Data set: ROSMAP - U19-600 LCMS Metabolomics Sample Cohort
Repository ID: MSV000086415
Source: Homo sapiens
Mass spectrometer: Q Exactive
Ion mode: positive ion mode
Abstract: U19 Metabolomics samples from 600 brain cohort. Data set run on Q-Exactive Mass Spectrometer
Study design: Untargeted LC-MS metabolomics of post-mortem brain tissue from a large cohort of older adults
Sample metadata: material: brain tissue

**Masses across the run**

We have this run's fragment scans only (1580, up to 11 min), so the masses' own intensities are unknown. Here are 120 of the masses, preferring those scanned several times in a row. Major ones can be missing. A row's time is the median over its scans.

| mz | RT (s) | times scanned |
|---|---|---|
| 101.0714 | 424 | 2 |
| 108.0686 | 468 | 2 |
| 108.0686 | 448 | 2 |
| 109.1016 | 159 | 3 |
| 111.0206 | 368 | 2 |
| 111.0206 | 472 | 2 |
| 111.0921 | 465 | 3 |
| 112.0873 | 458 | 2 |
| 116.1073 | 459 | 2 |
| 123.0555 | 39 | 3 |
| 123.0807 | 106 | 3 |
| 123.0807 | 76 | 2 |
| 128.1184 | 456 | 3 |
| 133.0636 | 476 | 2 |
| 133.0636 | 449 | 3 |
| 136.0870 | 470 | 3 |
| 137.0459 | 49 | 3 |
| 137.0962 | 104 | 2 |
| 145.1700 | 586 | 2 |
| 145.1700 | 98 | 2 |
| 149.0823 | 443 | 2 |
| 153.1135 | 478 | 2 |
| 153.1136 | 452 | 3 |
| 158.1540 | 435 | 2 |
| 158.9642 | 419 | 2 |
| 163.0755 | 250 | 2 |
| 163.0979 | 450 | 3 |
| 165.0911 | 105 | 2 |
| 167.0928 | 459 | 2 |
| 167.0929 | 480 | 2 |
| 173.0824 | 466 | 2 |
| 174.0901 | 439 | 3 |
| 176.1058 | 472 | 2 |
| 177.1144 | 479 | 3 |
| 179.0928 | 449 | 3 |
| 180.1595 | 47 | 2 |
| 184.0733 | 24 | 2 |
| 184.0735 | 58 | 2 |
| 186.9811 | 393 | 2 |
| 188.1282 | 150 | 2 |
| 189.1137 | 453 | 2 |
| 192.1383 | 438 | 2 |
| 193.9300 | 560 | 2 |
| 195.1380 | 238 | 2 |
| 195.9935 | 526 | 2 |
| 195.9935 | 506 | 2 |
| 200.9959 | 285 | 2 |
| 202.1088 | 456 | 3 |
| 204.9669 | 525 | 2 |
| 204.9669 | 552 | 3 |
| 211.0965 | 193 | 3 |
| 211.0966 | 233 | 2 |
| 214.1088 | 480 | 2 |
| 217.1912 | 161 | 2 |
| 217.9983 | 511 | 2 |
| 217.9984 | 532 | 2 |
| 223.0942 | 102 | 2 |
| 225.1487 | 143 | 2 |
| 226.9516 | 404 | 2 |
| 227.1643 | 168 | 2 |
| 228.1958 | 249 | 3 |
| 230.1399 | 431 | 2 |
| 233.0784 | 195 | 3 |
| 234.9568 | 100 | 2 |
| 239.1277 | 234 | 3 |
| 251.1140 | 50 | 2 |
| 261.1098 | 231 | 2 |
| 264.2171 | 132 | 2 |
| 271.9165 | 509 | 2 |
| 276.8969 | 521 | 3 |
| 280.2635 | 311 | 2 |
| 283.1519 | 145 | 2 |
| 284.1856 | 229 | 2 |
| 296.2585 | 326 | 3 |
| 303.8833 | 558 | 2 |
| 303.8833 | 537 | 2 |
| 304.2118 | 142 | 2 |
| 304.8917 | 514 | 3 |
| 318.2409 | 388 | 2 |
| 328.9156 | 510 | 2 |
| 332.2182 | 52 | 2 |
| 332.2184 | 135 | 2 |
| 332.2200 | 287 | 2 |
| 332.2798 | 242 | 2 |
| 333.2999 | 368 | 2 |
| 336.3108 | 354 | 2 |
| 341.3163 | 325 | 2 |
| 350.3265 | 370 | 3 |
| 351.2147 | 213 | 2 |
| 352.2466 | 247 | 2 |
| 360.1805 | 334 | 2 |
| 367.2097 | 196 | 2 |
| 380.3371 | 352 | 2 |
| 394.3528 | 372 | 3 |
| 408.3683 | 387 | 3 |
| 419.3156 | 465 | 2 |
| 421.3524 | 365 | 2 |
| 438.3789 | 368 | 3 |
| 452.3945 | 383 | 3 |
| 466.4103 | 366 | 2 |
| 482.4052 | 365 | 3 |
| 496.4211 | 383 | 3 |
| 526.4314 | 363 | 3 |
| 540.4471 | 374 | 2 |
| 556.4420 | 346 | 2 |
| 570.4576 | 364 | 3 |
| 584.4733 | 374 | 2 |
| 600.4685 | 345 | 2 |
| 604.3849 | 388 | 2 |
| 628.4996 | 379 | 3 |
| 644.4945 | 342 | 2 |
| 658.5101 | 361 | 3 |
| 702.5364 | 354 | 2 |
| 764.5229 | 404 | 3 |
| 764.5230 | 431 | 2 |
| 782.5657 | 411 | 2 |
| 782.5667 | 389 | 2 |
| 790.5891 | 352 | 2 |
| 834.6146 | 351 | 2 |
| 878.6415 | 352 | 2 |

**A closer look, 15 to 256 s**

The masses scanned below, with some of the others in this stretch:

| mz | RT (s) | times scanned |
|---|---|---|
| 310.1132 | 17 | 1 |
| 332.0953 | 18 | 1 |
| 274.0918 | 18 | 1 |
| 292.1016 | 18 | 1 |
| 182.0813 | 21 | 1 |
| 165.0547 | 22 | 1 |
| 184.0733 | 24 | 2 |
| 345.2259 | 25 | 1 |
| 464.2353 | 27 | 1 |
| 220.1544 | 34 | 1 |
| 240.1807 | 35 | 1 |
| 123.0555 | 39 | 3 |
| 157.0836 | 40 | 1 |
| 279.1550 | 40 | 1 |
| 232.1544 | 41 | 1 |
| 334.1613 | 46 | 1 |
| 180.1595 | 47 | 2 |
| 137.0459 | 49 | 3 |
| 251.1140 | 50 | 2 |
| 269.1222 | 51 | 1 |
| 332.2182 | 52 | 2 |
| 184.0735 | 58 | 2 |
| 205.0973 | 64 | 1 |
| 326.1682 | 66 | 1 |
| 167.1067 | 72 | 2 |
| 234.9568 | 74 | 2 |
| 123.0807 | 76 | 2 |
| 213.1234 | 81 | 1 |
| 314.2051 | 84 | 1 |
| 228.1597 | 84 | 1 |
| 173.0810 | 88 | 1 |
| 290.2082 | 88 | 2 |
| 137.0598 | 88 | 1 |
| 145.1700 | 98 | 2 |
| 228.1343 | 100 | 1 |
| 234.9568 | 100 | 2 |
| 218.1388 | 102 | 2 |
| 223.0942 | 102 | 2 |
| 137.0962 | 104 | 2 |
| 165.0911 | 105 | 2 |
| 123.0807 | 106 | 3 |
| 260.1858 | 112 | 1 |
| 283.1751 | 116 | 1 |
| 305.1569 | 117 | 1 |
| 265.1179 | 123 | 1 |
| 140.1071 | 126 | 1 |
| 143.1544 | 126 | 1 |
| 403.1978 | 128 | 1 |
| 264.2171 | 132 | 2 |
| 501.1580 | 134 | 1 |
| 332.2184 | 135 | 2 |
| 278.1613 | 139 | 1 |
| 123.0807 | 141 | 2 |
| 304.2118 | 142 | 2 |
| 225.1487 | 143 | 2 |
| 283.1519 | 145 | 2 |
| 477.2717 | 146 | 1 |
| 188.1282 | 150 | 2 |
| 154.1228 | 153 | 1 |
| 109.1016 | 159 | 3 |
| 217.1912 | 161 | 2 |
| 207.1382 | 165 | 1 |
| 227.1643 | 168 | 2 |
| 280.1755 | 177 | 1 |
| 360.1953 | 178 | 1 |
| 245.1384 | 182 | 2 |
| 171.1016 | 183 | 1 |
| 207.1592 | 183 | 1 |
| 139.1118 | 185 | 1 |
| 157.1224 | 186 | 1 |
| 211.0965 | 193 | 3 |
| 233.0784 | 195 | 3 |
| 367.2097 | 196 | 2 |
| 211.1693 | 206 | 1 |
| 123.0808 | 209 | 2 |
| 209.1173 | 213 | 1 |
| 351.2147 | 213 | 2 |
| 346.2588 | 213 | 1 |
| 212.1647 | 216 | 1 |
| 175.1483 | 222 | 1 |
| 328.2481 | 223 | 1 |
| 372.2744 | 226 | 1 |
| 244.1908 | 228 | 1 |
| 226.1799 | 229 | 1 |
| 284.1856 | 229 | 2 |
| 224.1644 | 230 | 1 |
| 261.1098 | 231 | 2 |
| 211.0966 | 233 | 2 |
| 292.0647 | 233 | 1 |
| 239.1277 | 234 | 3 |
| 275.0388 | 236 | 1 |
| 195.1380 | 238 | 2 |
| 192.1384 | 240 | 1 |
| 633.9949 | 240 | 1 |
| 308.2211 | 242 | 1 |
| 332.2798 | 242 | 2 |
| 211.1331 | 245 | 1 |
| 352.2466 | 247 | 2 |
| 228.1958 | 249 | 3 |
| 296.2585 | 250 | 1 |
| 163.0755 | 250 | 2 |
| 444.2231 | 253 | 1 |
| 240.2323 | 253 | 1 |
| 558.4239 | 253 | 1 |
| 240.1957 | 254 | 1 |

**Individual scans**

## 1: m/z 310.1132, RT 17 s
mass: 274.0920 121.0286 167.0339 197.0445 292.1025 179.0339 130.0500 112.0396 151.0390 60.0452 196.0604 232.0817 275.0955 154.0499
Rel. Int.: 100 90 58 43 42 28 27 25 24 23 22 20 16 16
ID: Putatively N-acetylneuraminate (C11H19NO9, [M+H]+): CC(=O)NC1C(O)CC(O)(C(=O)O)OC1C(O)C(O)CO Could also be Aceneuramic acid (CC(=O)NC(C(O)CC(=O)C(=O)O)C(O)C(O)C(O)CO). Compound class: Organooxygen compounds.
Annotated peaks:
- 60.0452 C2H6NO+
- 112.0396 C5H6NO2+ (C6H14O7 lost)
- 121.0286 C7H5O2+
- 130.0500 C5H8NO3+ (C6H12O6 lost)
- 151.0390 C8H7O3+
- 154.0499 C7H8NO3+
- 167.0339 C8H7O4+
- 179.0339 C9H7O4+
- 196.0604 C9H10NO4+
- 197.0445 C9H9O5+
- 232.0817 C9H14NO6+ (C2H6O3 lost)

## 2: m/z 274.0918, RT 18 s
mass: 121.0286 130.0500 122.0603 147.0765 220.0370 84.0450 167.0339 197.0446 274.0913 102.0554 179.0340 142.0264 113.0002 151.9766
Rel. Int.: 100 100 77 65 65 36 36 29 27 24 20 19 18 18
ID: Appears at about the same time as scan 1, and the two masses fit one molecule, C11H19NO9, as [M+H]+ there and [M+H-2H2O]+ here. The ion is then C11H16NO7+.
Annotated peaks:
- 84.0450 C4H6NO+ (C7H10O6 lost)
- 102.0554 C4H8NO2+ (C7H8O5 lost)
- 121.0286 C7H5O2+ (C4H11NO5 lost)
- 122.0603 C7H8NO+ (C4H8O6 lost)
- 130.0500 C5H8NO3+ (C6H8O4 lost)
- 142.0264 C6H6O4+•
- 167.0339 C8H7O4+ (C3H9NO3 lost)
- 179.0340 C9H7O4+
- 197.0446 C9H9O5+ (C2H7NO2 lost)
- 220.0370 C11H8O5+•
- 274.0913 C11H16NO7+ precursor

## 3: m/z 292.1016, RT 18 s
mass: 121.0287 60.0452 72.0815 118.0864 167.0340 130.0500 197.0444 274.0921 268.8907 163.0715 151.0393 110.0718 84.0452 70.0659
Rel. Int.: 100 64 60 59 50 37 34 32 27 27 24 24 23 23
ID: Comes out with scan 1, and the two masses fit one molecule, C11H19NO9, as [M+H]+ there and [M+H-H2O]+ here. The ion is then C11H18NO8+.
Annotated peaks:
- 60.0452 C2H6NO+
- 70.0659 C4H8N+
- 72.0815 C4H10N+
- 84.0452 C4H6NO+
- 118.0864 C5H12NO2+ (C6H6O6 lost)
- 121.0287 C7H5O2+
- 130.0500 C5H8NO3+ (C6H10O5 lost)
- 151.0393 C8H7O3+
- 167.0340 C8H7O4+
- 197.0444 C9H9O5+
- 274.0921 C11H16NO7+ (H2O lost)

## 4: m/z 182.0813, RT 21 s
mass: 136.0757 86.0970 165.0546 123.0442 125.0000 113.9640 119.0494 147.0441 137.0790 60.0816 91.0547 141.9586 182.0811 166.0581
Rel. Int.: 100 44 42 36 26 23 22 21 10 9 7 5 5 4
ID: C9H11NO3, seen as [M+H]+; assigned to Tyrosine, NC(Cc1ccc(O)cc1)C(=O)O. (p = 0.90). Likely class: Carboxylic acids and derivatives.
Annotated peaks:
- 91.0547 C7H7+ benzyl/tropylium
- 119.0494 C8H7O+ (CH5NO2 lost)
- 123.0442 C7H7O2+ (C2H5NO lost)
- 136.0757 C8H10NO+ tyrosine immonium
- 147.0441 C9H7O2+ (H2O + NH3 lost)
- 165.0546 C9H9O3+ (NH3 lost)
- 182.0811 C9H12NO3+ precursor
Candidates for C9H11NO3 [M+H]+, with the chance of each:
- Tyrosine, NC(Cc1ccc(O)cc1)C(=O)O, p=90%
- not listed, p=10%

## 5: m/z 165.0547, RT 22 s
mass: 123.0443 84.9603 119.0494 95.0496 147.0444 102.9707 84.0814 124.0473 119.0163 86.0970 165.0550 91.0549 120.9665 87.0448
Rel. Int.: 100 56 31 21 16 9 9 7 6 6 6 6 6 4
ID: Comes out with scan 4, and the two masses fit one molecule, C9H11NO3, as [M+H]+ there and [M+H-NH3]+ here. The ion is then C9H9O3+.
Annotated peaks:
- 91.0549 C7H7+ (C2H2O3 lost)
- 95.0496 C6H7O+ (C3H2O2 lost)
- 119.0494 C8H7O+ (CH2O2 lost)
- 123.0443 C7H7O2+ (C2H2O lost)
- 147.0444 C9H7O2+ (H2O lost)
- 165.0550 C9H9O3+ precursor

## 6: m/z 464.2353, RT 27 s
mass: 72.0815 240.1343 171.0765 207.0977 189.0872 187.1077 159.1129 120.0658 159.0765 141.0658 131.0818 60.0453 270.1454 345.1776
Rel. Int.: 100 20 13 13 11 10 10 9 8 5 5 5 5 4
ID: Likely formula C18H33N5O9 ([M+H]+, ion C18H34N5O9+). (p = 0.96). Likely class: Polypeptides.
Annotated peaks:
- 60.0453 C2H6NO+
- 72.0815 C4H10N+
- 120.0658 C4H10NO3+
- 131.0818 C5H11N2O2+
- 141.0658 C6H9N2O2+
- 159.0765 C6H11N2O3+
- 159.1129 C7H15N2O2+
- 171.0765 C7H11N2O3+
- 187.1077 C8H15N2O3+
- 189.0872 C7H13N2O4+
- 207.0977 C7H15N2O5+
- 240.1343 C11H18N3O3+
- 270.1454 C12H20N3O4+ (C6H14N2O5 lost)
Candidates for C18H33N5O9 [M+H]+, with the chance of each:
- CC(N)C(=O)NC(CO)C(=O)NC(C(=O)NC(CO)C(=O)NC(C(=O)O)C(C)O)C(C)C (in silico), p=12%
- not listed, p=88%

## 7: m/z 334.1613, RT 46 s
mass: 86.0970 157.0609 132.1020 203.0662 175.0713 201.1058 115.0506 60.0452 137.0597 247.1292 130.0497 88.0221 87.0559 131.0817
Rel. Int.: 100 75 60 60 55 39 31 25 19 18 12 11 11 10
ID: [M+H]+ of C13H23N3O7; a weak lead is Ser-Asp-Leu, CC(C)CC(NC(=O)C(CC(=O)O)NC(=O)C(N)CO)C(=O)O or something close to it. (p = 0.51). Likely class: Polypeptides.
Annotated peaks:
- 60.0452 C2H6NO+
- 86.0970 C5H12N+
- 87.0559 C3H7N2O+
- 115.0506 C4H7N2O2+
- 130.0497 C5H8NO3+
- 131.0817 C5H11N2O2+
- 132.1020 C6H14NO2+
- 137.0597 C8H9O2+ (C5H15N3O5 lost)
- 157.0609 C6H9N2O3+ (C7H15NO4 lost)
- 175.0713 C6H11N2O4+ (C7H13NO3 lost)
- 203.0662 C7H11N2O5+ (C6H13NO2 lost)
- 247.1292 C10H19N2O5+ (C3H5NO2 lost)
Candidates for C13H23N3O7 [M+H]+, with the chance of each:
- Ser-Asp-Leu, CC(C)CC(NC(=O)C(CC(=O)O)NC(=O)C(N)CO)C(=O)O, p=23%
- Ser-Asp-Ile, CCC(C)C(NC(=O)C(CC(=O)O)NC(=O)C(N)CO)C(=O)O, p=8%
- not listed, p=69%

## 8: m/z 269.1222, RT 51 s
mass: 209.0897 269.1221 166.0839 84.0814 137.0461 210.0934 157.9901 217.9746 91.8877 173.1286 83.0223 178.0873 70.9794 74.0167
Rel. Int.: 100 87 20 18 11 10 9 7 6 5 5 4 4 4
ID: Best ion formula, uncertain: C9H18N4NaO4+. (p = 0.65).
Annotated peaks:
- 84.0814 C5H10N+ (C4H8N3NaO4 lost)
- 137.0461 C5H5N4O+
- 166.0839 C7H13NNaO2+ (C2H5N3O2 lost)
- 173.1286 C8H17N2O2+ (CHN2NaO2 lost)
- 209.0897 C8H14N2NaO3+ (CH4N2O lost)
- 269.1221 C9H18N4NaO4+ precursor
Candidates for C9H18N4O4 [M+Na]+, with the chance of each:
- CCOC(=O)C(N)CCCNC(=O)N(C)N=O (in silico), p=12%
- not listed, p=88%

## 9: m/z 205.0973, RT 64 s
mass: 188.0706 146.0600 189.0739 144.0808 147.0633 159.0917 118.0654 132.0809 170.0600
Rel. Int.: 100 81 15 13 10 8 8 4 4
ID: Ion formula C11H13N2O2+; adduct and structure open. (p = 1.00). Likely class: Indoles and derivatives.
Annotated peaks:
- 118.0654 C8H8N+ (C3H5NO2 lost)
- 132.0809 C9H10N+ (C2H3NO2 lost)
- 144.0808 C10H10N+ (CH3NO2 lost)
- 146.0600 C9H8NO+ (C2H5NO lost)
- 159.0917 C10H11N2+ (CH2O2 lost)
- 170.0600 C11H8NO+ (H2O + NH3 lost)
- 188.0706 C11H10NO2+ (NH3 lost)

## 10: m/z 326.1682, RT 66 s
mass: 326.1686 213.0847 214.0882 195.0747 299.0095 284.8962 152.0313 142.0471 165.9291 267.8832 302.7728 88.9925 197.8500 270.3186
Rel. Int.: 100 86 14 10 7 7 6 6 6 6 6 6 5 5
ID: Likely formula C13H25N3O5 ([M+Na]+, ion C13H25N3NaO5+). (p = 0.92). Likely class: Polypeptides. This ion alone may not settle the call.
Annotated peaks:
- 195.0747 C7H12N2NaO3+ (C6H13NO2 lost)
- 213.0847 C7H14N2NaO4+ (C6H11NO lost)
- 326.1686 C13H25N3NaO5+ precursor

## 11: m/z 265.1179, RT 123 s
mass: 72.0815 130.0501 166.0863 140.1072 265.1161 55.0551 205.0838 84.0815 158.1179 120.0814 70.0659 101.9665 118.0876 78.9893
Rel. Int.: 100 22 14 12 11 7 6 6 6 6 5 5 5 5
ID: [M+H]+ of C13H16N2O4, probably Phenylacetylglutamine, NC(=O)CCC(NC(=O)Cc1ccccc1)C(=O)O. (p = 0.84). Likely class: Carboxylic acids and derivatives. A better scan would help confirm this.
Annotated peaks:
- 55.0551 C4H7+
- 70.0659 C4H8N+ (C9H9NO4 lost)
- 72.0815 C4H10N+ (C9H7NO4 lost)
- 84.0815 C5H10N+ (C8H7NO4 lost)
- 118.0876 C5H12NO2+ (C8H5NO2 lost)
- 120.0814 C8H10N+ (C5H7NO4 lost)
- 130.0501 C5H8NO3+ (*C(CCC(N)=O)C(=O)O)
- 140.1072 C8H14NO+ (C5H3NO3 lost)
- 166.0863 C9H12NO2+ (C4H5NO2 lost)
- 265.1161 C13H17N2O4+ precursor
Candidates for C13H16N2O4 [M+H]+, with the chance of each:
- Phenylacetylglutamine, NC(=O)CCC(NC(=O)Cc1ccccc1)C(=O)O, p=84%
- not listed, p=16%

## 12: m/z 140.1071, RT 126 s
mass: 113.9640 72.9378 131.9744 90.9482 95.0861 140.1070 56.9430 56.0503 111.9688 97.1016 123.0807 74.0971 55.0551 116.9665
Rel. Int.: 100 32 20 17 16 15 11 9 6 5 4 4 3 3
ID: Ion formula C8H14NO+; adduct and structure open. This ion alone may not settle the call. Much of the strong signal is not assigned to this ion.

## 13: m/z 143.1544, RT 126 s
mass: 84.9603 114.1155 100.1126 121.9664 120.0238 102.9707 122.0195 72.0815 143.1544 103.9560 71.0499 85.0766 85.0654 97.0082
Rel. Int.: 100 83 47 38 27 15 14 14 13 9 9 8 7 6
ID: Likely formula C8H18N2 ([M+H]+, ion C8H19N2+). Much of the strong signal is not assigned to this ion.

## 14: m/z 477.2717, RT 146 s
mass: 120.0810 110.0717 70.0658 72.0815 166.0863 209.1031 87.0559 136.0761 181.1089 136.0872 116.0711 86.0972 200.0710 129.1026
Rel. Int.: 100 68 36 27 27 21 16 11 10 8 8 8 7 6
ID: Fragments with one fitting formula: 136.0872 C7H10N3+, 136.0761 C8H10NO+, 129.1026 C6H13N2O+, 120.0810 C8H10N+, 116.0711 C5H10NO2+, 110.0717 C5H8N3+, 87.0559 C3H7N2O+, 86.0972 C5H12N+, 72.0815 C4H10N+. Commonly read as 120.0810 (phenylalanine immonium), 110.0717 (histidine immonium), though other structures fit.

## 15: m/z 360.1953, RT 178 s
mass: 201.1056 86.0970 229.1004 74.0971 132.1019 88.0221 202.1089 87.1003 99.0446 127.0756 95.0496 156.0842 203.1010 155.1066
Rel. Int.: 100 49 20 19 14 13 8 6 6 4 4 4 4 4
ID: Likely formula C16H29N3O4S ([M+H]+, ion C16H30N3O4S+). (p = 0.95). Likely class: Carboxylic acids and derivatives.
Annotated peaks:
- 74.0971 C4H12N+
- 86.0970 C5H12N+
- 88.0221 C3H6NS+
- 99.0446 C5H7O2+
- 127.0756 C7H11O2+
- 132.1019 C6H14NO2+
- 201.1056 C9H17N2OS+ (C7H13NO3 lost)
- 229.1004 C10H17N2O2S+ (C6H13NO2 lost)

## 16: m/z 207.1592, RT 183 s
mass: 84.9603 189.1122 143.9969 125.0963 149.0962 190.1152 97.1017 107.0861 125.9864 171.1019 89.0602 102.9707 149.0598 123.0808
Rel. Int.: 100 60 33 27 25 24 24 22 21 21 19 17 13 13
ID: Best ion formula, uncertain: C10H23O4+. The call may need more than this one scan. Much of the strong signal is not assigned to this ion.

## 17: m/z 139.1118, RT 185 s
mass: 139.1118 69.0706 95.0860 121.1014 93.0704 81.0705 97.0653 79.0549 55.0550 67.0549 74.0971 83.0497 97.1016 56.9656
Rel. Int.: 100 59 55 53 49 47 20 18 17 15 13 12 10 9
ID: Ion formula C9H15O+; adduct and structure open. (p = 1.00).
Annotated peaks:
- 55.0550 C4H7+ (C5H8O lost)
- 67.0549 C5H7+ (C4H8O lost)
- 69.0706 C5H9+ (C4H6O lost)
- 79.0549 C6H7+ (C3H8O lost)
- 81.0705 C6H9+ (C3H6O lost)
- 83.0497 C5H7O+ (C4H8 lost)
- 93.0704 C7H9+ (C2H6O lost)
- 95.0860 C7H11+ (C2H4O lost)
- 97.0653 C6H9O+ (C3H6 lost)
- 97.1016 C7H13+ (C2H2O lost)
- 121.1014 C9H13+ (H2O lost)
- 139.1118 C9H15O+ precursor

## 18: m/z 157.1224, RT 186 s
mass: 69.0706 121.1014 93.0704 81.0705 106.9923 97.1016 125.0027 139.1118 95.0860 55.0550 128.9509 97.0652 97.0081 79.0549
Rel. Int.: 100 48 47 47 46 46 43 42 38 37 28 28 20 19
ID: [M+H]+ of C9H16O2; a weak lead is Delta-nonalactone, CCCCC1CCCC(=O)O1 or something close to it. (p = 0.50). Likely class: Lactones.
Annotated peaks:
- 55.0550 C4H7+ (C5H10O2 lost)
- 69.0706 C5H9+ (C4H8O2 lost)
- 79.0549 C6H7+
- 81.0705 C6H9+ (C3H8O2 lost)
- 93.0704 C7H9+
- 95.0860 C7H11+ (C2H6O2 lost)
- 97.0652 C6H9O+ (C3H8O lost)
- 97.1016 C7H13+ (C2H4O2 lost)
- 121.1014 C9H13+ (2 H2O lost)
- 139.1118 C9H15O+ (H2O lost)
Candidates for C9H16O2 [M+H]+, with the chance of each:
- Delta-nonalactone, CCCCC1CCCC(=O)O1, p=28%
- -Nonanolactone, CCCCCC1CCC(=O)O1, p=14%
- 3-Methyl-4-octanolide, CCCCC1OC(=O)CC1C, p=5%
- 4-Hydroxynonenal, CCCCCC(O)C=CC=O, p=3%
- not listed, p=50%

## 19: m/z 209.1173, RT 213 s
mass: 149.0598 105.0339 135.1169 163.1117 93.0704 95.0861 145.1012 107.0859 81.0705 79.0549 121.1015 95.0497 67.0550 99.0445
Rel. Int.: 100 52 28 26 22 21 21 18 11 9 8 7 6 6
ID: Ion formula C12H17O3+; adduct and structure open. (p = 1.00).
Annotated peaks:
- 67.0550 C5H7+ (C7H10O3 lost)
- 79.0549 C6H7+ (C6H10O3 lost)
- 81.0705 C6H9+ (C6H8O3 lost)
- 93.0704 C7H9+ (C5H8O3 lost)
- 95.0497 C6H7O+ (C6H10O2 lost)
- 95.0861 C7H11+ (C5H6O3 lost)
- 99.0445 C5H7O2+ (C7H10O lost)
- 105.0339 C7H5O+ (C5H12O2 lost)
- 107.0859 C8H11+ (C4H6O3 lost)
- 121.1015 C9H13+ (C3H4O3 lost)
- 135.1169 C10H15+ (C2H2O3 lost)
- 145.1012 C11H13+ (CH2O2 + H2O lost)
- 149.0598 C9H9O2+ (C3H8O lost)
- 163.1117 C11H15O+ (CH2O2 lost)

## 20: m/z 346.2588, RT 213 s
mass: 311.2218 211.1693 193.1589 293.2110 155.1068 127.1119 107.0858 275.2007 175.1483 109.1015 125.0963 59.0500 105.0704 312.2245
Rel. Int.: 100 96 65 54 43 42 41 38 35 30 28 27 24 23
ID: Likely formula C18H32O5 ([M+NH4]+, ion C18H36NO5+). (p = 0.91).
Annotated peaks:
- 59.0500 C3H7O+
- 105.0704 C8H9+
- 107.0858 C8H11+
- 109.1015 C8H13+
- 125.0963 C8H13O+
- 127.1119 C8H15O+
- 155.1068 C9H15O2+ (C9H21NO3 lost)
- 175.1483 C13H19+
- 211.1693 C13H23O2+ (C5H13NO3 lost)
- 275.2007 C18H27O2+
- 311.2218 C18H31O4+ (H2O + NH3 lost)

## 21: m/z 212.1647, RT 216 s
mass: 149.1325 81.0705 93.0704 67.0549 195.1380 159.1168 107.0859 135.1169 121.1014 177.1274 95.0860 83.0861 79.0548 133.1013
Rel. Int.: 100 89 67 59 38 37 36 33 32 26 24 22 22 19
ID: Ion formula C12H22NO2+; adduct and structure open. (p = 1.00).
Annotated peaks:
- 67.0549 C5H7+ (C7H15NO2 lost)
- 79.0548 C6H7+ (C6H15NO2 lost)
- 81.0705 C6H9+ (C6H13NO2 lost)
- 83.0861 C6H11+ (C6H11NO2 lost)
- 93.0704 C7H9+ (C5H13NO2 lost)
- 95.0860 C7H11+ (C5H11NO2 lost)
- 107.0859 C8H11+ (C4H11NO2 lost)
- 121.1014 C9H13+ (C3H9NO2 lost)
- 133.1013 C10H13+
- 135.1169 C10H15+ (C2H7NO2 lost)
- 149.1325 C11H17+ (CH5NO2 lost)
- 159.1168 C12H15+ (2 H2O + NH3 lost)
- 177.1274 C12H17O+ (H2O + NH3 lost)
- 195.1380 C12H19O2+ (NH3 lost)

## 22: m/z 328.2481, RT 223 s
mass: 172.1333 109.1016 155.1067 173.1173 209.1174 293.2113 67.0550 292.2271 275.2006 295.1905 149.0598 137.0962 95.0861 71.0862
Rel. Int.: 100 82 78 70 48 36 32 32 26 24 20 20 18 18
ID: Ion formula C18H34NO4+; adduct and structure open. (p = 1.00).
Annotated peaks:
- 67.0550 C5H7+
- 71.0862 C5H11+
- 95.0861 C7H11+
- 109.1016 C8H13+
- 137.0962 C9H13O+ (C9H21NO3 lost)
- 149.0598 C9H9O2+
- 155.1067 C9H15O2+ (C9H19NO2 lost)
- 172.1333 C9H18NO2+ (C9H16O2 lost)
- 173.1173 C9H17O3+ (C9H17NO lost)
- 275.2006 C18H27O2+ (2 H2O + NH3 lost)
- 292.2271 C18H30NO2+ (2 H2O lost)
- 293.2113 C18H29O3+ (H2O + NH3 lost)

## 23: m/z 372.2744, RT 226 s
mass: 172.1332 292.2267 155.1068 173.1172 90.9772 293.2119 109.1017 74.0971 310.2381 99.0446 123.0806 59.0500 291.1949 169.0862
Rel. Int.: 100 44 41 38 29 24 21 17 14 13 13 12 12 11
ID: Ion formula C20H38NO5+; adduct and structure open. (p = 0.97).
Annotated peaks:
- 59.0500 C3H7O+
- 74.0971 C4H12N+
- 99.0446 C5H7O2+
- 109.1017 C8H13+
- 123.0806 C8H11O+
- 155.1068 C9H15O2+
- 169.0862 C9H13O3+
- 172.1332 C9H18NO2+
- 173.1172 C9H17O3+ (C11H21NO2 lost)
- 293.2119 C18H29O3+
- 310.2381 C18H32NO3+ (C2H6O2 lost)

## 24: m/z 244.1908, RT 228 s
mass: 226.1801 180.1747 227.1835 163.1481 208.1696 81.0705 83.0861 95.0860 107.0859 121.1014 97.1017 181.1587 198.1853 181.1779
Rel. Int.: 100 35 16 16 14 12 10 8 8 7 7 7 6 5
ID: Likely formula C13H25NO3 ([M+H]+, ion C13H26NO3+). (p = 0.98). Likely class: Fatty Acyls.
Annotated peaks:
- 81.0705 C6H9+ (C7H17NO3 lost)
- 83.0861 C6H11+ (C7H15NO3 lost)
- 95.0860 C7H11+ (C6H15NO3 lost)
- 97.1017 C7H13+ (C6H13NO3 lost)
- 107.0859 C8H11+
- 121.1014 C9H13+
- 163.1481 C12H19+
- 180.1747 C12H22N+ (CH2O2 + H2O lost)
- 181.1587 C12H21O+ (CH5NO2 lost)
- 198.1853 C12H24NO+ (CH2O2 lost)
- 208.1696 C13H22NO+ (2 H2O lost)
- 226.1801 C13H24NO2+ (H2O lost)
Candidates for C13H25NO3 [M+H]+, with the chance of each:
- 13-amino-13-oxotridecanoic acid, NC(=O)CCCCCCCCCCCC(=O)O (in silico), p=21%
- not listed, p=79%

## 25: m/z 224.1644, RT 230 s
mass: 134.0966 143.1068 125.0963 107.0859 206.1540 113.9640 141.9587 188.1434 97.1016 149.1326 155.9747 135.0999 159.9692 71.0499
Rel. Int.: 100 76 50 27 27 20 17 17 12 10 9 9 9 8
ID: Likely formula C13H21NO2 ([M+H]+, ion C13H22NO2+). (p = 0.99).
Annotated peaks:
- 71.0499 C4H7O+ (C9H15NO lost)
- 97.1016 C7H13+ (C6H9NO2 lost)
- 107.0859 C8H11+ (C5H11NO2 lost)
- 125.0963 C8H13O+ (C5H9NO lost)
- 134.0966 C9H12N+ (C4H10O2 lost)
- 143.1068 C8H15O2+ (C5H7N lost)
- 149.1326 C11H17+ (C2H5NO2 lost)
- 188.1434 C13H18N+ (2 H2O lost)
- 206.1540 C13H20NO+ (H2O lost)

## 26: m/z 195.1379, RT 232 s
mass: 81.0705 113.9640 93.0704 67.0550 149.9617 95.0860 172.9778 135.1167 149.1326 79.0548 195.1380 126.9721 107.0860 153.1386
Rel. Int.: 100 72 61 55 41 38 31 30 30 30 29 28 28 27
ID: Ion formula C12H19O2+; adduct and structure open. (p = 1.00).
Annotated peaks:
- 67.0550 C5H7+ (C7H12O2 lost)
- 79.0548 C6H7+ (C6H12O2 lost)
- 81.0705 C6H9+ (C6H10O2 lost)
- 93.0704 C7H9+ (C5H10O2 lost)
- 95.0860 C7H11+ (C5H8O2 lost)
- 107.0860 C8H11+ (C4H8O2 lost)
- 135.1167 C10H15+ (C2H4O2 lost)
- 149.1326 C11H17+ (CH2O2 lost)
- 195.1380 C12H19O2+ precursor

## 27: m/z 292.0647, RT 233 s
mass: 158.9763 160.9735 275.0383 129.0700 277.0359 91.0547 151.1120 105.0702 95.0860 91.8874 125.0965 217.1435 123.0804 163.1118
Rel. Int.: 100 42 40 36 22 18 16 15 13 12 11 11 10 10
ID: Ion formula C16H16Cl2N+; adduct and structure open. (p = 1.00).
Annotated peaks:
- 91.0547 C7H7+
- 95.0860 C7H11+ (C9H5Cl2N lost)
- 105.0702 C8H9+ (C8H7Cl2N lost)
- 129.0700 C10H9+ (C6H7Cl2N lost)
- 158.9763 C7H5Cl2+ (C9H11N lost)

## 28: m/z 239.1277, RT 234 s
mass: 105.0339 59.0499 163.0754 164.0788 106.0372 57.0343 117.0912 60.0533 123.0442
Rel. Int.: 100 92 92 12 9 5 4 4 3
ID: Likely formula C13H18O4 ([M+H]+, ion C13H19O4+). (p = 0.99). Likely class: Benzene and substituted derivatives.
Annotated peaks:
- 57.0343 C3H5O+ (C10H14O3 lost)
- 59.0499 C3H7O+ (C10H12O3 lost)
- 105.0339 C7H5O+ (C6H14O3 lost)
- 163.0754 C10H11O2+ (C3H8O2 lost)
Candidates for C13H18O4 [M+H]+, with the chance of each:
- 1-(1-hydroxypropan-2-yloxy)propan-2-yl benzoate, CC(CO)OCC(C)OC(=O)c1ccccc1, p=5%
- 3-(3-hydroxypropoxy)propyl benzoate, O=C(OCCCOCCCO)c1ccccc1, p=4%
- 1-(2-hydroxypropoxy)propan-2-yl benzoate, CC(O)COCC(C)OC(=O)c1ccccc1, p=3%
- not listed, p=88%

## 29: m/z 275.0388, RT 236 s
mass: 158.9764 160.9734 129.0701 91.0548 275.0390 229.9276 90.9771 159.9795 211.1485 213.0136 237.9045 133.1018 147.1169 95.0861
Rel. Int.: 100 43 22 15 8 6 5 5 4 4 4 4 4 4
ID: Ion formula C16H13Cl2+; adduct and structure open. This ion alone may not settle the call. (p = 0.92).
Annotated peaks:
- 91.0548 C7H7+ (C9H6Cl2 lost)
- 129.0701 C10H9+ (C6H4Cl2 lost)
- 158.9764 C7H5Cl2+ (C9H8 lost)
- 275.0390 C16H13Cl2+ precursor

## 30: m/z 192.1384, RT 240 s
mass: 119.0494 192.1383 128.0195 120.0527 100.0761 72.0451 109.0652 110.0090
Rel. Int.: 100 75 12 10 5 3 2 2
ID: Ion formula C12H18NO+; adduct and structure open. (p = 1.00). Likely class: Benzene and substituted derivatives.
Annotated peaks:
- 100.0761 C5H10NO+ (C7H8 lost)
- 119.0494 C8H7O+ (C4H11N lost)
- 192.1383 C12H18NO+ precursor

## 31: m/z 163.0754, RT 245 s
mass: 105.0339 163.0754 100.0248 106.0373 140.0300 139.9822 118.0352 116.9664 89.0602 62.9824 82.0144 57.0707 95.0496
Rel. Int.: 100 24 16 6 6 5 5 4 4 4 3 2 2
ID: Ion formula C10H11O2+; adduct and structure open. Possibly formed in the source. (p = 0.94).
Annotated peaks:
- 105.0339 C7H5O+ (C3H6O lost)
- 163.0754 C10H11O2+ precursor

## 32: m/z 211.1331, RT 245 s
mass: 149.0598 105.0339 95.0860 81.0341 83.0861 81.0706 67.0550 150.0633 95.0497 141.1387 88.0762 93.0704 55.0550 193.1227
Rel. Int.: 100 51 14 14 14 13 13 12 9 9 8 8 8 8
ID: Ion formula C12H19O3+; adduct and structure open. (p = 0.99).
Annotated peaks:
- 55.0550 C4H7+ (C8H12O3 lost)
- 67.0550 C5H7+ (C7H12O3 lost)
- 81.0341 C5H5O+ (C7H14O2 lost)
- 81.0706 C6H9+ (C6H10O3 lost)
- 83.0861 C6H11+ (C6H8O3 lost)
- 93.0704 C7H9+ (C5H10O3 lost)
- 95.0497 C6H7O+ (C6H12O2 lost)
- 95.0860 C7H11+ (C5H8O3 lost)
- 105.0339 C7H5O+
- 149.0598 C9H9O2+
- 193.1227 C12H17O2+ (H2O lost)

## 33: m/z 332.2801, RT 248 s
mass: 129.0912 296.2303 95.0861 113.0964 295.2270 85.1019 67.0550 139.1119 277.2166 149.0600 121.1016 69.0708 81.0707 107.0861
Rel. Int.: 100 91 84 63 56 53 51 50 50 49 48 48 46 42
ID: Likely formula C18H34O4 ([M+NH4]+, ion C18H38NO4+). (p = 0.91).
Annotated peaks:
- 67.0550 C5H7+
- 69.0708 C5H9+
- 81.0707 C6H9+
- 85.1019 C6H13+
- 95.0861 C7H11+
- 107.0861 C8H11+
- 113.0964 C7H13O+
- 121.1016 C9H13+
- 129.0912 C7H13O2+
- 139.1119 C9H15O+

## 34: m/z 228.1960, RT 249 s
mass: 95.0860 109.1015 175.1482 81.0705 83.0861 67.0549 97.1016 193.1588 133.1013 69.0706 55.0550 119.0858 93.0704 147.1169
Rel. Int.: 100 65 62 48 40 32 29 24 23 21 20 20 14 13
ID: Ion formula C13H26NO2+; adduct and structure open. (p = 1.00). Likely class: Fatty Acyls.
Annotated peaks:
- 55.0550 C4H7+ (C9H19NO2 lost)
- 67.0549 C5H7+ (C8H19NO2 lost)
- 69.0706 C5H9+ (C8H17NO2 lost)
- 81.0705 C6H9+ (C7H17NO2 lost)
- 83.0861 C6H11+ (C7H15NO2 lost)
- 93.0704 C7H9+
- 95.0860 C7H11+ (C6H15NO2 lost)
- 97.1016 C7H13+ (C6H13NO2 lost)
- 109.1015 C8H13+ (C5H13NO2 lost)
- 119.0858 C9H11+
- 133.1013 C10H13+
- 147.1169 C11H15+
- 175.1482 C13H19+ (2 H2O + NH3 lost)
- 193.1588 C13H21O+ (H2O + NH3 lost)

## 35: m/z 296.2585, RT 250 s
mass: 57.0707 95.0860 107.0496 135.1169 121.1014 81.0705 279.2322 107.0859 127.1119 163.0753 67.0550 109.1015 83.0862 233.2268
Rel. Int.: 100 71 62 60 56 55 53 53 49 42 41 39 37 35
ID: Ion formula C18H34NO2+; adduct and structure open. (p = 1.00).
Annotated peaks:
- 57.0707 C4H9+
- 67.0550 C5H7+
- 81.0705 C6H9+
- 83.0862 C6H11+
- 95.0860 C7H11+
- 107.0496 C7H7O+
- 107.0859 C8H11+ (C10H23NO2 lost)
- 109.1015 C8H13+ (C10H21NO2 lost)
- 121.1014 C9H13+ (C9H21NO2 lost)
- 127.1119 C8H15O+ (C10H19NO lost)
- 135.1169 C10H15+ (C8H19NO2 lost)
- 233.2268 C17H29+ (CH5NO2 lost)
- 279.2322 C18H31O2+ (NH3 lost)

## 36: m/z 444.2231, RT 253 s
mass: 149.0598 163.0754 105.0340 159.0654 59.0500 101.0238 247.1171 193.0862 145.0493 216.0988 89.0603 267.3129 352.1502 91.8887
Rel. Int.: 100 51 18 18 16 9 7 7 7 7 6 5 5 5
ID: Likely formula C21H30O9 ([M+NH4]+, ion C21H34NO9+). (p = 0.96). Likely class: Benzene and substituted derivatives.
Annotated peaks:
- 59.0500 C3H7O+
- 89.0603 C4H9O2+
- 101.0238 C4H5O3+
- 105.0340 C7H5O+
- 145.0493 C6H9O4+
- 149.0598 C9H9O2+
- 159.0654 C7H11O4+
- 163.0754 C10H11O2+
- 193.0862 C11H13O3+

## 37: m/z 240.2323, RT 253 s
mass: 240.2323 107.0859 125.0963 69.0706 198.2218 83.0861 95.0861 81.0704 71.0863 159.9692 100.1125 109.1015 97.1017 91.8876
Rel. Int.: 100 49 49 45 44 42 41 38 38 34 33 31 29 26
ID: Ion formula C15H30NO+; adduct and structure open. (p = 0.99).
Annotated peaks:
- 69.0706 C5H9+ (C10H21NO lost)
- 71.0863 C5H11+ (C10H19NO lost)
- 81.0704 C6H9+ (C9H21NO lost)
- 83.0861 C6H11+ (C9H19NO lost)
- 95.0861 C7H11+ (C8H19NO lost)
- 97.1017 C7H13+ (C8H17NO lost)
- 100.1125 C6H14N+ (C9H16O lost)
- 107.0859 C8H11+
- 109.1015 C8H13+ (C7H17NO lost)
- 125.0963 C8H13O+ (C7H17N lost)
- 198.2218 C13H28N+ (C2H2O lost)
- 240.2323 C15H30NO+ precursor

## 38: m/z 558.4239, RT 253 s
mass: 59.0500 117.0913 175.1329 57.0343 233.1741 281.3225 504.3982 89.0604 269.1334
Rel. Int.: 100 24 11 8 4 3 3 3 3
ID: C27H56O10, seen as [M+NH4]+; assigned to PPG (9), CC(O)COC(C)COC(C)COC(C)COC(C)COC(C)COC(C)COC(C)COC(C)CO. (p = 0.97). Likely class: Organooxygen compounds.
Annotated peaks:
- 57.0343 C3H5O+
- 59.0500 C3H7O+
- 117.0913 C6H13O2+
- 175.1329 C9H19O3+
Candidates for C27H56O10 [M+NH4]+, with the chance of each:
- PPG (9), CC(O)COC(C)COC(C)COC(C)COC(C)COC(C)COC(C)COC(C)COC(C)CO, p=97%
- not listed, p=3%

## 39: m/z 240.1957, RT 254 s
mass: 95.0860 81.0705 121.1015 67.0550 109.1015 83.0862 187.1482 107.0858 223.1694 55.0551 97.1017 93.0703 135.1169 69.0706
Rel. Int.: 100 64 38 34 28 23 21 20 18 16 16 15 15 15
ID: Ion formula C14H26NO2+; adduct and structure open. (p = 0.99).
Annotated peaks:
- 55.0551 C4H7+ (C10H19NO2 lost)
- 67.0550 C5H7+ (C9H19NO2 lost)
- 69.0706 C5H9+ (C9H17NO2 lost)
- 81.0705 C6H9+ (C8H17NO2 lost)
- 83.0862 C6H11+ (C8H15NO2 lost)
- 93.0703 C7H9+ (C7H17NO2 lost)
- 95.0860 C7H11+ (C7H15NO2 lost)
- 97.1017 C7H13+ (C7H13NO2 lost)
- 107.0858 C8H11+ (C6H15NO2 lost)
- 109.1015 C8H13+ (C6H13NO2 lost)
- 121.1015 C9H13+ (C5H13NO2 lost)
- 135.1169 C10H15+ (C4H11NO2 lost)
- 187.1482 C14H19+ (2 H2O + NH3 lost)
- 223.1694 C14H23O2+ (NH3 lost)

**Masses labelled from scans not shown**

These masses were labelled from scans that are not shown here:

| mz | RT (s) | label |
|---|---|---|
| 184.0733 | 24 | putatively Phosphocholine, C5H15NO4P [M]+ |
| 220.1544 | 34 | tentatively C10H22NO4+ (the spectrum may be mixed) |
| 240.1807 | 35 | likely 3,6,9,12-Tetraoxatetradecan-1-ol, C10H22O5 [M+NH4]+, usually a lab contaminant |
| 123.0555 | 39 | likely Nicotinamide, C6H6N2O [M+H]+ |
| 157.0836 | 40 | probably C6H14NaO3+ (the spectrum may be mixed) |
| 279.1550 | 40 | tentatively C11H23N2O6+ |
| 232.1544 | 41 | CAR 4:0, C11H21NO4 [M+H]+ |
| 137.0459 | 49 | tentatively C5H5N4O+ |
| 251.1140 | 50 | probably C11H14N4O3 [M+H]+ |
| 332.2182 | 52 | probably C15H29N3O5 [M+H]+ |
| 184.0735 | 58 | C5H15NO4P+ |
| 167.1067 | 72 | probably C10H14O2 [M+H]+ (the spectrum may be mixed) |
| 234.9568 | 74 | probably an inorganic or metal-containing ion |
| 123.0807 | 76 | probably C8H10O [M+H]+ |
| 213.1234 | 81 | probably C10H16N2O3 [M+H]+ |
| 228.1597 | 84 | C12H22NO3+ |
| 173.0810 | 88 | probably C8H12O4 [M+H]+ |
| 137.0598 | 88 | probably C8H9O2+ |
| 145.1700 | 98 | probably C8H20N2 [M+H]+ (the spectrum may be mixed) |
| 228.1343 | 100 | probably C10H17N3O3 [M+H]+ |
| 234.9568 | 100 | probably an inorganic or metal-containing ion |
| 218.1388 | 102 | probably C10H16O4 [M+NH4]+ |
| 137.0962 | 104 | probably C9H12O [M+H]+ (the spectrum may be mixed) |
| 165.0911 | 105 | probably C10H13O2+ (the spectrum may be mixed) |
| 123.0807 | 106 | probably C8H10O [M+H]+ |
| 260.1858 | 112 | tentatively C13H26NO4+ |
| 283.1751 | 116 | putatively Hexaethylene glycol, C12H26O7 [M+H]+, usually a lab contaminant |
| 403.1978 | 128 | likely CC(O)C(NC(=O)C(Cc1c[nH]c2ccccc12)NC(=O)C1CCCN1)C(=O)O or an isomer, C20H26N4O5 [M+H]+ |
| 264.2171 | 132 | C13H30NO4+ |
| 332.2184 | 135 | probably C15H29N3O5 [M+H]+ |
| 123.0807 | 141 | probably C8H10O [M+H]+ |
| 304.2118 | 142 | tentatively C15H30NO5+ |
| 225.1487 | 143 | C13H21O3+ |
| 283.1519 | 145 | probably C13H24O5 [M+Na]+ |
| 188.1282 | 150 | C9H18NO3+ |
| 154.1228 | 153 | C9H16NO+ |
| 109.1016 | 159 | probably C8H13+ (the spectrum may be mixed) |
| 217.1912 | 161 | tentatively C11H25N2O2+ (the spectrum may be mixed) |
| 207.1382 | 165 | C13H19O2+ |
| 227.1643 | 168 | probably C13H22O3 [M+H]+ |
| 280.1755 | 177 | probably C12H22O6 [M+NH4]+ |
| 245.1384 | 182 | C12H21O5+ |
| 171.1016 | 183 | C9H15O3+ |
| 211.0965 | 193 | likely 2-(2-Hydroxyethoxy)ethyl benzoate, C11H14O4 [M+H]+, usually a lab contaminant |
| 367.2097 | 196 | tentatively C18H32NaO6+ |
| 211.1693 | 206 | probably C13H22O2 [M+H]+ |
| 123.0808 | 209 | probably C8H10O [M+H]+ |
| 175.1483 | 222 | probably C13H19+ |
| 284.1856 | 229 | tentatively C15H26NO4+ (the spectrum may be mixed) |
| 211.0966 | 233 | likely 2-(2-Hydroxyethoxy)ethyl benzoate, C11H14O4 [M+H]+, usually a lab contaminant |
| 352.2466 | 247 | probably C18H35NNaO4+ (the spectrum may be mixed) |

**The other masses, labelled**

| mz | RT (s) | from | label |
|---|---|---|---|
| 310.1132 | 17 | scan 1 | putatively N-acetylneuraminate or an isomer, C11H19NO9 [M+H]+ |
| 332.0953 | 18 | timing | probably [M+Na]+ of the molecule that gives 310.1132 (putatively N-acetylneuraminate or an isomer) |
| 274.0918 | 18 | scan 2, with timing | probably [M+H-2H2O]+ of the molecule that gives 310.1132 (putatively N-acetylneuraminate or an isomer) |
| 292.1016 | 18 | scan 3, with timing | probably [M+H-H2O]+ of the molecule that gives 310.1132 (putatively N-acetylneuraminate or an isomer) |
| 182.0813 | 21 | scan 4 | Tyrosine, C9H11NO3 [M+H]+ |
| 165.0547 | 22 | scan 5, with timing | probably [M+H-NH3]+ of the molecule that gives 182.0813 (Tyrosine) |
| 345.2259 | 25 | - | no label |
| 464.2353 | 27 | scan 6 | probably C18H33N5O9 [M+H]+ |
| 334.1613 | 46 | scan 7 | tentatively Ser-Asp-Leu or an isomer, C13H23N3O7 [M+H]+ |
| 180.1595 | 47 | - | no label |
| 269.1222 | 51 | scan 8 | tentatively C9H18N4NaO4+ |
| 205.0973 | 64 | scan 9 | C11H13N2O2+ |
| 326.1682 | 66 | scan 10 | probably C13H25N3O5 [M+Na]+ |
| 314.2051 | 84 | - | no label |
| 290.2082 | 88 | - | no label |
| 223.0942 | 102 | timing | probably [M+Na]+ of the molecule that gives 218.1388 (C10H16O4) |
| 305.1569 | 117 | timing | probably [M+Na]+ of the molecule that gives 283.1751 (putatively Hexaethylene glycol), usually a lab contaminant |
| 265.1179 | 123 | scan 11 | likely Phenylacetylglutamine, C13H16N2O4 [M+H]+ |
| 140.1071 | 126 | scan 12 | probably C8H14NO+ (the spectrum may be mixed) |
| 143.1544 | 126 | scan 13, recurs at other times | probably C8H18N2 [M+H]+ (the spectrum may be mixed) (perhaps background, or a peak's tail) |
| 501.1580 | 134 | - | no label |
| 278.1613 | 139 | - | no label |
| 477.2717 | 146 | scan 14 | no label |
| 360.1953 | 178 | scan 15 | probably C16H29N3O4S [M+H]+ |
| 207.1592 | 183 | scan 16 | tentatively C10H23O4+ (the spectrum may be mixed) |
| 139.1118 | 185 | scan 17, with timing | probably [M+H-H2O]+ of the molecule that gives 157.1224 (tentatively Delta-nonalactone or an isomer) |
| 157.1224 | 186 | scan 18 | tentatively Delta-nonalactone or an isomer, C9H16O2 [M+H]+ |
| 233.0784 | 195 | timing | probably [M+Na]+ of the molecule that gives 211.0965 (likely 2-(2-Hydroxyethoxy)ethyl benzoate), usually a lab contaminant |
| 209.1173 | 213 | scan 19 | C12H17O3+ |
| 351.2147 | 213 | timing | probably [M+Na]+ of the molecule that gives 346.2588 (C18H32O5) |
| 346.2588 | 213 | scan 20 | probably C18H32O5 [M+NH4]+ |
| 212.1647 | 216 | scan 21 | C12H22NO2+ |
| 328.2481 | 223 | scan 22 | C18H34NO4+ |
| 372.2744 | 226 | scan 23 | C20H38NO5+ |
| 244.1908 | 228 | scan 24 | probably C13H25NO3 [M+H]+ |
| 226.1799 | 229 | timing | probably [M+H-H2O]+ of the molecule that gives 244.1908 (C13H25NO3) |
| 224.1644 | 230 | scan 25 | probably C13H21NO2 [M+H]+ |
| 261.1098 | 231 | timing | probably [M+Na]+ of the molecule that gives 239.1277 (C13H18O4) |
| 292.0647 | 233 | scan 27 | C16H16Cl2N+ |
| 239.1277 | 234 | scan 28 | probably C13H18O4 [M+H]+ |
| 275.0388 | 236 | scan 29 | probably C16H13Cl2+ |
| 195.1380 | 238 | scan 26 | C12H19O2+ |
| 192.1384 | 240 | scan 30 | C12H18NO+ |
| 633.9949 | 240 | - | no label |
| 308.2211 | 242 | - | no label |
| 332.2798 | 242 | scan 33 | probably C18H34O4 [M+NH4]+ |
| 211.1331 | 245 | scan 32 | C12H19O3+ |
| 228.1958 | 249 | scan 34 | C13H26NO2+ |
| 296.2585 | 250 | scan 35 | C18H34NO2+ |
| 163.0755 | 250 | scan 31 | C10H11O2+ |
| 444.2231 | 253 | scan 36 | probably C21H30O9 [M+NH4]+ |
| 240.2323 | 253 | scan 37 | C15H30NO+ |
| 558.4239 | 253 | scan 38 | PPG (9), C27H56O10 [M+NH4]+, usually a lab contaminant |
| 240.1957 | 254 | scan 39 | C14H26NO2+ |

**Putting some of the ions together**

- At 17 s, 4 masses probably come from one molecule, putatively N-acetylneuraminate or an isomer (C11H19NO9): 310.1132 [M+H]+, 332.0953 [M+Na]+, 292.1016 [M+H-H2O]+ and 274.0918 [M+H-2H2O]+.
- At 21 s, 2 masses probably come from one molecule, Tyrosine (C9H11NO3): 182.0813 [M+H]+ and 165.0547 [M+H-NH3]+.
- At 102 s, 2 masses probably come from one molecule, C10H16O4: 218.1388 [M+NH4]+ and 223.0942 [M+Na]+.
- At 116 s, 2 masses probably come from one molecule, putatively Hexaethylene glycol (C12H26O7), usually a lab contaminant: 283.1751 [M+H]+ and 305.1569 [M+Na]+.
- At 186 s, 2 masses probably come from one molecule, tentatively Delta-nonalactone or an isomer (C9H16O2): 157.1224 [M+H]+ and 139.1118 [M+H-H2O]+.
- At 193 s, 2 masses probably come from one molecule, likely 2-(2-Hydroxyethoxy)ethyl benzoate (C11H14O4), usually a lab contaminant: 211.0965 [M+H]+ and 233.0784 [M+Na]+.
- At 213 s, 2 masses probably come from one molecule, C18H32O5: 346.2588 [M+NH4]+ and 351.2147 [M+Na]+.
- At 228 s, 2 masses probably come from one molecule, C13H25NO3: 244.1908 [M+H]+ and 226.1799 [M+H-H2O]+.
- At 234 s, 2 masses probably come from one molecule, C13H18O4: 239.1277 [M+H]+ and 261.1098 [M+Na]+.